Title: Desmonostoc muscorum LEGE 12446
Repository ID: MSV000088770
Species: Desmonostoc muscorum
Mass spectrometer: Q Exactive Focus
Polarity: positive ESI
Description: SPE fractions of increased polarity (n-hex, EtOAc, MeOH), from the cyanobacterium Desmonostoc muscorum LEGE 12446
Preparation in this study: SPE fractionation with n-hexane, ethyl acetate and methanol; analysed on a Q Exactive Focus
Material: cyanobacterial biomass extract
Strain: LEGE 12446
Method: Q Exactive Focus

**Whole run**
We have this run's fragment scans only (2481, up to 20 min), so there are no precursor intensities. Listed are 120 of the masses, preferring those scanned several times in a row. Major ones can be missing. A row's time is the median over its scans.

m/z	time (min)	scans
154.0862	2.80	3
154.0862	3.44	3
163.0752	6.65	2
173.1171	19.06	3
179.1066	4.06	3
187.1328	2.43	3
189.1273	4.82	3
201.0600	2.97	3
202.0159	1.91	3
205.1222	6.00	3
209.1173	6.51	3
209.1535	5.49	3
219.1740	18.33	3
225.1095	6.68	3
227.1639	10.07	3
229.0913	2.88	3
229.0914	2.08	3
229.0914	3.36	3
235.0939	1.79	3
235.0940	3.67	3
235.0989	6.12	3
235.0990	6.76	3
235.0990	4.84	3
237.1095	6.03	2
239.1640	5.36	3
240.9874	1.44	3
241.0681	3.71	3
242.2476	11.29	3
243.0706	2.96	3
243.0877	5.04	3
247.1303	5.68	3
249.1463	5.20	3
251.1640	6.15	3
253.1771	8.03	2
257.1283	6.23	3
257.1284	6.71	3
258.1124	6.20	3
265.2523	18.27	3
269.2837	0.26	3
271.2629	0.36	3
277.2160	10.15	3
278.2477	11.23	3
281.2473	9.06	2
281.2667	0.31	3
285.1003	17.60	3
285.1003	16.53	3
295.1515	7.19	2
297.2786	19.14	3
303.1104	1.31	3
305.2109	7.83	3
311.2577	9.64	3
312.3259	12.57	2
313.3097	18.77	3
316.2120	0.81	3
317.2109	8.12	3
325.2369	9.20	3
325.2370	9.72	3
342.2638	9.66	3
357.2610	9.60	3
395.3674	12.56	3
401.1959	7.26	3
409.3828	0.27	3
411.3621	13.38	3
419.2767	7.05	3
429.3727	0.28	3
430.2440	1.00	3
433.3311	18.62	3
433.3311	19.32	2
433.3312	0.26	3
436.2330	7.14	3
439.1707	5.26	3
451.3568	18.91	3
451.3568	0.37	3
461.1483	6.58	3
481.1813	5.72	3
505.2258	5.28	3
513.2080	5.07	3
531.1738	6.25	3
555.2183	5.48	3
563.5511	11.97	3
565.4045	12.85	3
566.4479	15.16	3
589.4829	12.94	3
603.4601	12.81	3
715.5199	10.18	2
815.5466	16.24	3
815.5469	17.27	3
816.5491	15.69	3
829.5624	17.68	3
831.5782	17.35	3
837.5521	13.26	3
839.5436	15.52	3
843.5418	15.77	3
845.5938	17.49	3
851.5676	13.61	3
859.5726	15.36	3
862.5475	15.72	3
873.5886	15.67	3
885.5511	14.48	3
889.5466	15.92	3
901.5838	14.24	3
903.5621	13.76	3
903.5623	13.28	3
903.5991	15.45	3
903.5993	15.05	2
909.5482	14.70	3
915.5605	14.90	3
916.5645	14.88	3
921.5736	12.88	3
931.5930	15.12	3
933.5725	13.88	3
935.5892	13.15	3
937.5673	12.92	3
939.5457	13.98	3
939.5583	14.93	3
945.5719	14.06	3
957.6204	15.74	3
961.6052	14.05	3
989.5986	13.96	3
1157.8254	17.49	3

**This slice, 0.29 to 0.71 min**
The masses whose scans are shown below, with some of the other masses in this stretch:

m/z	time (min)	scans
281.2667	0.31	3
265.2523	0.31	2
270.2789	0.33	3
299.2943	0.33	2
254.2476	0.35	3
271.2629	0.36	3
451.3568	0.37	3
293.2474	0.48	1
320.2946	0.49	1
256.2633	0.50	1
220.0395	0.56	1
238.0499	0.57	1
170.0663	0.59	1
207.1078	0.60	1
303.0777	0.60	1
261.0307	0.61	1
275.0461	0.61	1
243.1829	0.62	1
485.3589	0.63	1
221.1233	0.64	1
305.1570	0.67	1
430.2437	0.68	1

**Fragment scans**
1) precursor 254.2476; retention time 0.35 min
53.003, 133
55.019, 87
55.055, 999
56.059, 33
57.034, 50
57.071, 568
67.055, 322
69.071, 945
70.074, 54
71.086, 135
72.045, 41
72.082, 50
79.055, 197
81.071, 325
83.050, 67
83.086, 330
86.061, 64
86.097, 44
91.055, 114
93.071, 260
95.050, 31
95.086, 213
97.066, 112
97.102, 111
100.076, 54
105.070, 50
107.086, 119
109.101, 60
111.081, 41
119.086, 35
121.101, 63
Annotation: The ion is C16H32NO+. Estimated probability 1.00.
Peak formulas, by exact mass: m/z 53.003 C3HO+; m/z 55.019 C3H3O+; m/z 55.055 C4H7+; m/z 57.034 C3H5O+; m/z 57.071 C4H9+; m/z 67.055 C5H7+; m/z 69.071 C5H9+; m/z 71.086 C5H11+; m/z 72.045 C3H6NO+; m/z 72.082 C4H10N+; m/z 79.055 C6H7+; m/z 81.071 C6H9+; m/z 83.050 C5H7O+; m/z 83.086 C6H11+; m/z 86.061 C4H8NO+; m/z 86.097 C5H12N+; m/z 91.055 C7H7+; m/z 93.071 C7H9+; m/z 95.086 C7H11+; m/z 97.066 C6H9O+; m/z 97.102 C7H13+; m/z 100.076 C5H10NO+; m/z 105.070 C8H9+; m/z 107.086 C8H11+; m/z 109.101 C8H13+; m/z 111.081 C7H11O+; m/z 121.101 C9H13+

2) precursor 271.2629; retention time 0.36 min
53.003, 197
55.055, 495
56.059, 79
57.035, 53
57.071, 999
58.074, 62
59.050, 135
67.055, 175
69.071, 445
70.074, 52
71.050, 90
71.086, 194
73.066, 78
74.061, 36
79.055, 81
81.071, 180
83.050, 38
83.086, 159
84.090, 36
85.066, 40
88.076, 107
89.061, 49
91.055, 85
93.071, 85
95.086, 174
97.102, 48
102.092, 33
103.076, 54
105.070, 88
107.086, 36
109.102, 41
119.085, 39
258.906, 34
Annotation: C17H35O2+; most likely C17H34O2 as [M+H]+. No structure assigned. Estimated probability 0.95. Likely class: Fatty Acyls.
Peak formulas, by exact mass: m/z 55.055 C4H7+; m/z 57.035 C3H5O+; m/z 57.071 C4H9+; m/z 59.050 C3H7O+; m/z 67.055 C5H7+; m/z 69.071 C5H9+; m/z 71.050 C4H7O+; m/z 71.086 C5H11+; m/z 73.066 C4H9O+; m/z 79.055 C6H7+; m/z 81.071 C6H9+; m/z 83.086 C6H11+; m/z 93.071 C7H9+; m/z 95.086 C7H11+; m/z 97.102 C7H13+; m/z 103.076 C5H11O2+; m/z 109.102 C8H13+

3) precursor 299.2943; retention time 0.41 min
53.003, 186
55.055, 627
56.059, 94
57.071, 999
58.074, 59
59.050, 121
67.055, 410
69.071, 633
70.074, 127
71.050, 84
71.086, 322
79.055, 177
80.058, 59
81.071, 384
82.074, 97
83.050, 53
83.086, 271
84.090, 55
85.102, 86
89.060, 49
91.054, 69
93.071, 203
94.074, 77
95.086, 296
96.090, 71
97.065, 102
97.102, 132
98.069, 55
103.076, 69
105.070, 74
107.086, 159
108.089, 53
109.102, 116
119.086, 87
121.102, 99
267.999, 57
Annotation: C19H39O2+; most likely C19H38O2 as [M+H]+. No structure assigned. Estimated probability 0.94. Likely class: Fatty Acyls.
Peak formulas, by exact mass: m/z 55.055 C4H7+; m/z 57.071 C4H9+; m/z 59.050 C3H7O+; m/z 67.055 C5H7+; m/z 69.071 C5H9+; m/z 71.050 C4H7O+; m/z 71.086 C5H11+; m/z 79.055 C6H7+; m/z 81.071 C6H9+; m/z 83.050 C5H7O+; m/z 83.086 C6H11+; m/z 85.102 C6H13+; m/z 93.071 C7H9+; m/z 95.086 C7H11+; m/z 97.065 C6H9O+; m/z 97.102 C7H13+; m/z 103.076 C5H11O2+; m/z 107.086 C8H11+; m/z 109.102 C8H13+; m/z 121.102 C9H13+

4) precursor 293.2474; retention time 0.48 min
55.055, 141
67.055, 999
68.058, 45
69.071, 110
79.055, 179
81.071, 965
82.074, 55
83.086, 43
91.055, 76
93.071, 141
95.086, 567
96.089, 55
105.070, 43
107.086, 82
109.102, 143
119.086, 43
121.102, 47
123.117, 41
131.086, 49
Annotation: A weak lead: FA 18:3 methyl ester, C19H32O2, [M+H]+. Estimated probability 0.82.
Peak formulas, by exact mass: m/z 55.055 C4H7+; m/z 67.055 C5H7+; m/z 69.071 C5H9+; m/z 79.055 C6H7+; m/z 81.071 C6H9+; m/z 83.086 C6H11+; m/z 91.055 C7H7+; m/z 93.071 C7H9+; m/z 95.086 C7H11+; m/z 105.070 C8H9+; m/z 107.086 C8H11+; m/z 109.102 C8H13+; m/z 119.086 C9H11+; m/z 121.102 C9H13+; m/z 123.117 C9H15+; m/z 131.086 C10H11+

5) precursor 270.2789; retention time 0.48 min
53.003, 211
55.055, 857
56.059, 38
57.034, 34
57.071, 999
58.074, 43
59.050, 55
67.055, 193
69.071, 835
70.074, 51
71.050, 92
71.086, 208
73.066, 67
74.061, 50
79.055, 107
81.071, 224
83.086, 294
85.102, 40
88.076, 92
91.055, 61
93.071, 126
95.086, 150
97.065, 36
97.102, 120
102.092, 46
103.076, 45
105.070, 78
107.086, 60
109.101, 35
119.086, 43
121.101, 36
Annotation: The ion is C17H36NO+. Estimated probability 0.92.
Peak formulas, by exact mass: m/z 55.055 C4H7+; m/z 57.071 C4H9+; m/z 59.050 C3H7O+; m/z 67.055 C5H7+; m/z 69.071 C5H9+; m/z 71.050 C4H7O+; m/z 71.086 C5H11+; m/z 73.066 C4H9O+; m/z 74.061 C3H8NO+; m/z 79.055 C6H7+; m/z 81.071 C6H9+; m/z 83.086 C6H11+; m/z 88.076 C4H10NO+; m/z 93.071 C7H9+; m/z 95.086 C7H11+; m/z 97.102 C7H13+; m/z 102.092 C5H12NO+; m/z 107.086 C8H11+

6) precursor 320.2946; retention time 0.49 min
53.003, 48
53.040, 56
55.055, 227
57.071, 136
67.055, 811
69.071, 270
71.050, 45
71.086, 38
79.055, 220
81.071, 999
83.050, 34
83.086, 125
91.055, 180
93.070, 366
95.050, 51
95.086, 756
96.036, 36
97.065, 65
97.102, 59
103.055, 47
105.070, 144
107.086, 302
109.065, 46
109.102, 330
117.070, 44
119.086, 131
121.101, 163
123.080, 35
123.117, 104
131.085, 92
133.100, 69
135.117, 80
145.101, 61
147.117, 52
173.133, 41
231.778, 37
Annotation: The ion is C21H38NO+. Estimated probability 0.98.
Peak formulas, by exact mass: m/z 53.003 C3HO+; m/z 53.040 C4H5+; m/z 55.055 C4H7+; m/z 57.071 C4H9+; m/z 67.055 C5H7+; m/z 69.071 C5H9+; m/z 71.050 C4H7O+; m/z 79.055 C6H7+; m/z 81.071 C6H9+; m/z 83.086 C6H11+; m/z 91.055 C7H7+; m/z 93.070 C7H9+; m/z 95.050 C6H7O+; m/z 95.086 C7H11+; m/z 97.065 C6H9O+; m/z 97.102 C7H13+; m/z 103.055 C8H7+; m/z 105.070 C8H9+; m/z 107.086 C8H11+; m/z 109.065 C7H9O+; m/z 109.102 C8H13+; m/z 117.070 C9H9+; m/z 119.086 C9H11+; m/z 121.101 C9H13+; m/z 123.117 C9H15+; m/z 131.085 C10H11+; m/z 147.117 C11H15+; m/z 173.133 C13H17+

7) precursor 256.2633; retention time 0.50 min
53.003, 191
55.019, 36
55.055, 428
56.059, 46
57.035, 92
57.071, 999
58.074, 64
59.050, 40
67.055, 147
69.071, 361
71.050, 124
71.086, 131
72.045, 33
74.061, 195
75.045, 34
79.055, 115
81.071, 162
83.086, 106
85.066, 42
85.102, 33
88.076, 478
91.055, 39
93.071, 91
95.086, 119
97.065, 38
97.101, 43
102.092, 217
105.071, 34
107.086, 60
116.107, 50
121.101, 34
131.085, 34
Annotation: Tentatively Palmitamide, CCCCCCCCCCCCCCCC(N)=O or a related isomer (C16H33NO, [M+H]+). Estimated probability 0.68.
Peak formulas, by exact mass: m/z 55.055 C4H7+; m/z 57.035 C3H5O+; m/z 57.071 C4H9+; m/z 67.055 C5H7+; m/z 69.071 C5H9+; m/z 71.050 C4H7O+; m/z 71.086 C5H11+; m/z 74.061 C3H8NO+; m/z 79.055 C6H7+; m/z 81.071 C6H9+; m/z 83.086 C6H11+; m/z 85.066 C5H9O+; m/z 88.076 C4H10NO+; m/z 93.071 C7H9+; m/z 95.086 C7H11+; m/z 97.101 C7H13+; m/z 102.092 C5H12NO+; m/z 107.086 C8H11+; m/z 116.107 C6H14NO+
Candidates for C16H33NO [M+H]+, with the chance of each: 0.28 Palmitamide, CCCCCCCCCCCCCCCC(N)=O; 0.72 none of these

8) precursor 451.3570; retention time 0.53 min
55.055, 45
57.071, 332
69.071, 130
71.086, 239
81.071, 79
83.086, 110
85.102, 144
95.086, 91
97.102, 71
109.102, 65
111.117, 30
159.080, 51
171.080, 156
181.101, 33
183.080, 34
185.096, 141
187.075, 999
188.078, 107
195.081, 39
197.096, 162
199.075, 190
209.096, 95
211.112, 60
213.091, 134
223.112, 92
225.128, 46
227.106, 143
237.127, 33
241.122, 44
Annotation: By mass alone: 109.102 C8H13+, 97.102 C7H13+, 95.086 C7H11+, 85.102 C6H13+, 83.086 C6H11+, 81.071 C6H9+, 71.086 C5H11+, 69.071 C5H9+.

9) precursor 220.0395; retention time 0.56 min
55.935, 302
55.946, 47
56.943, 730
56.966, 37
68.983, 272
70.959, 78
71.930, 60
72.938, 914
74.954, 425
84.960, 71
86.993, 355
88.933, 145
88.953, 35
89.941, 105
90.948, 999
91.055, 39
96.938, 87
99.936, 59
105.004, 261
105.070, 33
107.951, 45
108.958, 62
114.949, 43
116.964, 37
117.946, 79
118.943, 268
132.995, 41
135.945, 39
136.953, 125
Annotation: Reads as inorganic or metal-containing ion. Estimated probability 0.80.

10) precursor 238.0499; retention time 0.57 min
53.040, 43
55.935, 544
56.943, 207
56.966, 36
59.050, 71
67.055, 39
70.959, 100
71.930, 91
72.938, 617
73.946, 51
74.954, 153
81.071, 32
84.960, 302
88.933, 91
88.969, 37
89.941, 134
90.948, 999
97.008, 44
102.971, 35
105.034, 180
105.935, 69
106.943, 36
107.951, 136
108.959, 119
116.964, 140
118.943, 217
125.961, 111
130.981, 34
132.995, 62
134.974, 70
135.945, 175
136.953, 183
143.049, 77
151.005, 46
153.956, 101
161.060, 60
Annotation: Reads as inorganic or metal-containing ion. Estimated probability 0.80.

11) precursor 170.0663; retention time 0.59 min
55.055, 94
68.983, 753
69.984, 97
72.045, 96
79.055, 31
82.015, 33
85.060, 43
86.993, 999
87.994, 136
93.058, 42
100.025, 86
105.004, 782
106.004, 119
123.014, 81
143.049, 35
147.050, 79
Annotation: Reads as magnesium adduct ion (MgC6H12NO3+). Estimated probability 0.84.

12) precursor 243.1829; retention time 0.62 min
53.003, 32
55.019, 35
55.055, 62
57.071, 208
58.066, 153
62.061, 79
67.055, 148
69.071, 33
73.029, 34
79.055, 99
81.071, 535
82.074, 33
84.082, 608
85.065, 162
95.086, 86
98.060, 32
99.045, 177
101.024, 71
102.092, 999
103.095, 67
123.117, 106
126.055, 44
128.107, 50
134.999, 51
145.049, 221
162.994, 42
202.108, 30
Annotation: By mass alone: 102.092 C5H12NO+, 95.086 C7H11+, 84.082 C5H10N+, 81.071 C6H9+, 79.055 C6H7+. Possible markers: 84.082 (lysine or pipecolate immonium).

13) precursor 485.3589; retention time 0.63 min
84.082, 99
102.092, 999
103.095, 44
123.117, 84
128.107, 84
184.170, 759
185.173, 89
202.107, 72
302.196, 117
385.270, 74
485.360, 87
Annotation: By mass alone: 102.092 C5H12NO+, 84.082 C5H10N+.

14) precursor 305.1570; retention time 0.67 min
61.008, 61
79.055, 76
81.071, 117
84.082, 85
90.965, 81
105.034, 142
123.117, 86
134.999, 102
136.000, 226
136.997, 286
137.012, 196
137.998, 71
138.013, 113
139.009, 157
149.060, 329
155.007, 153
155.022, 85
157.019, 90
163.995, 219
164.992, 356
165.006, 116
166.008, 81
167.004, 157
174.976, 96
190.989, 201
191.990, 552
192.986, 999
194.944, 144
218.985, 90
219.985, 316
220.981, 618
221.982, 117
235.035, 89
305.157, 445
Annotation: By mass alone: 123.117 C9H15+, 105.034 C7H5O+, 84.082 C5H10N+, 81.071 C6H9+, 79.055 C6H7+.

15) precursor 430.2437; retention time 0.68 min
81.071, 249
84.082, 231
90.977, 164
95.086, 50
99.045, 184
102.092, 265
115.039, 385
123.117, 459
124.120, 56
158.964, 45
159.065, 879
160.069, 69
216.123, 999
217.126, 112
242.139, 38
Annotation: The ion is C21H36NO8+.

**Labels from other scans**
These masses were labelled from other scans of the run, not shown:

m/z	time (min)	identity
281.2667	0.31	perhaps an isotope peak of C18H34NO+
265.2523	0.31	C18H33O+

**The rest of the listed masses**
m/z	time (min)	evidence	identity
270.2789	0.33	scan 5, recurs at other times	C17H36NO+ (perhaps background, or a peak's tail)
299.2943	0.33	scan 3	probably C19H38O2 [M+H]+
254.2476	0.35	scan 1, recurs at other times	C16H32NO+ (perhaps background, or a peak's tail)
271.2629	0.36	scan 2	probably C17H34O2 [M+H]+
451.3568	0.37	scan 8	unknown
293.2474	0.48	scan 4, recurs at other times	tentatively FA 18:3 methyl ester, C19H32O2 [M+H]+ (perhaps background, or a peak's tail)
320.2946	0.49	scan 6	C21H38NO+
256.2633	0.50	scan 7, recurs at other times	tentatively Palmitamide or an isomer, C16H33NO [M+H]+, usually a lab contaminant (perhaps background, or a peak's tail)
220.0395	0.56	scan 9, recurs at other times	probably an inorganic or metal-containing ion (perhaps background, or a peak's tail)
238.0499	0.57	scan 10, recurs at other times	probably an inorganic or metal-containing ion (perhaps background, or a peak's tail)
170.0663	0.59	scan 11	probably a magnesium adduct ion
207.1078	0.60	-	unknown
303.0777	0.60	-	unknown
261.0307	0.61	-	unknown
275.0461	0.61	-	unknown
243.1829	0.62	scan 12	unknown
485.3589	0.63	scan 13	unknown
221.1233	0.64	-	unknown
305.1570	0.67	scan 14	unknown
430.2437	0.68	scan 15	probably C21H36NO8+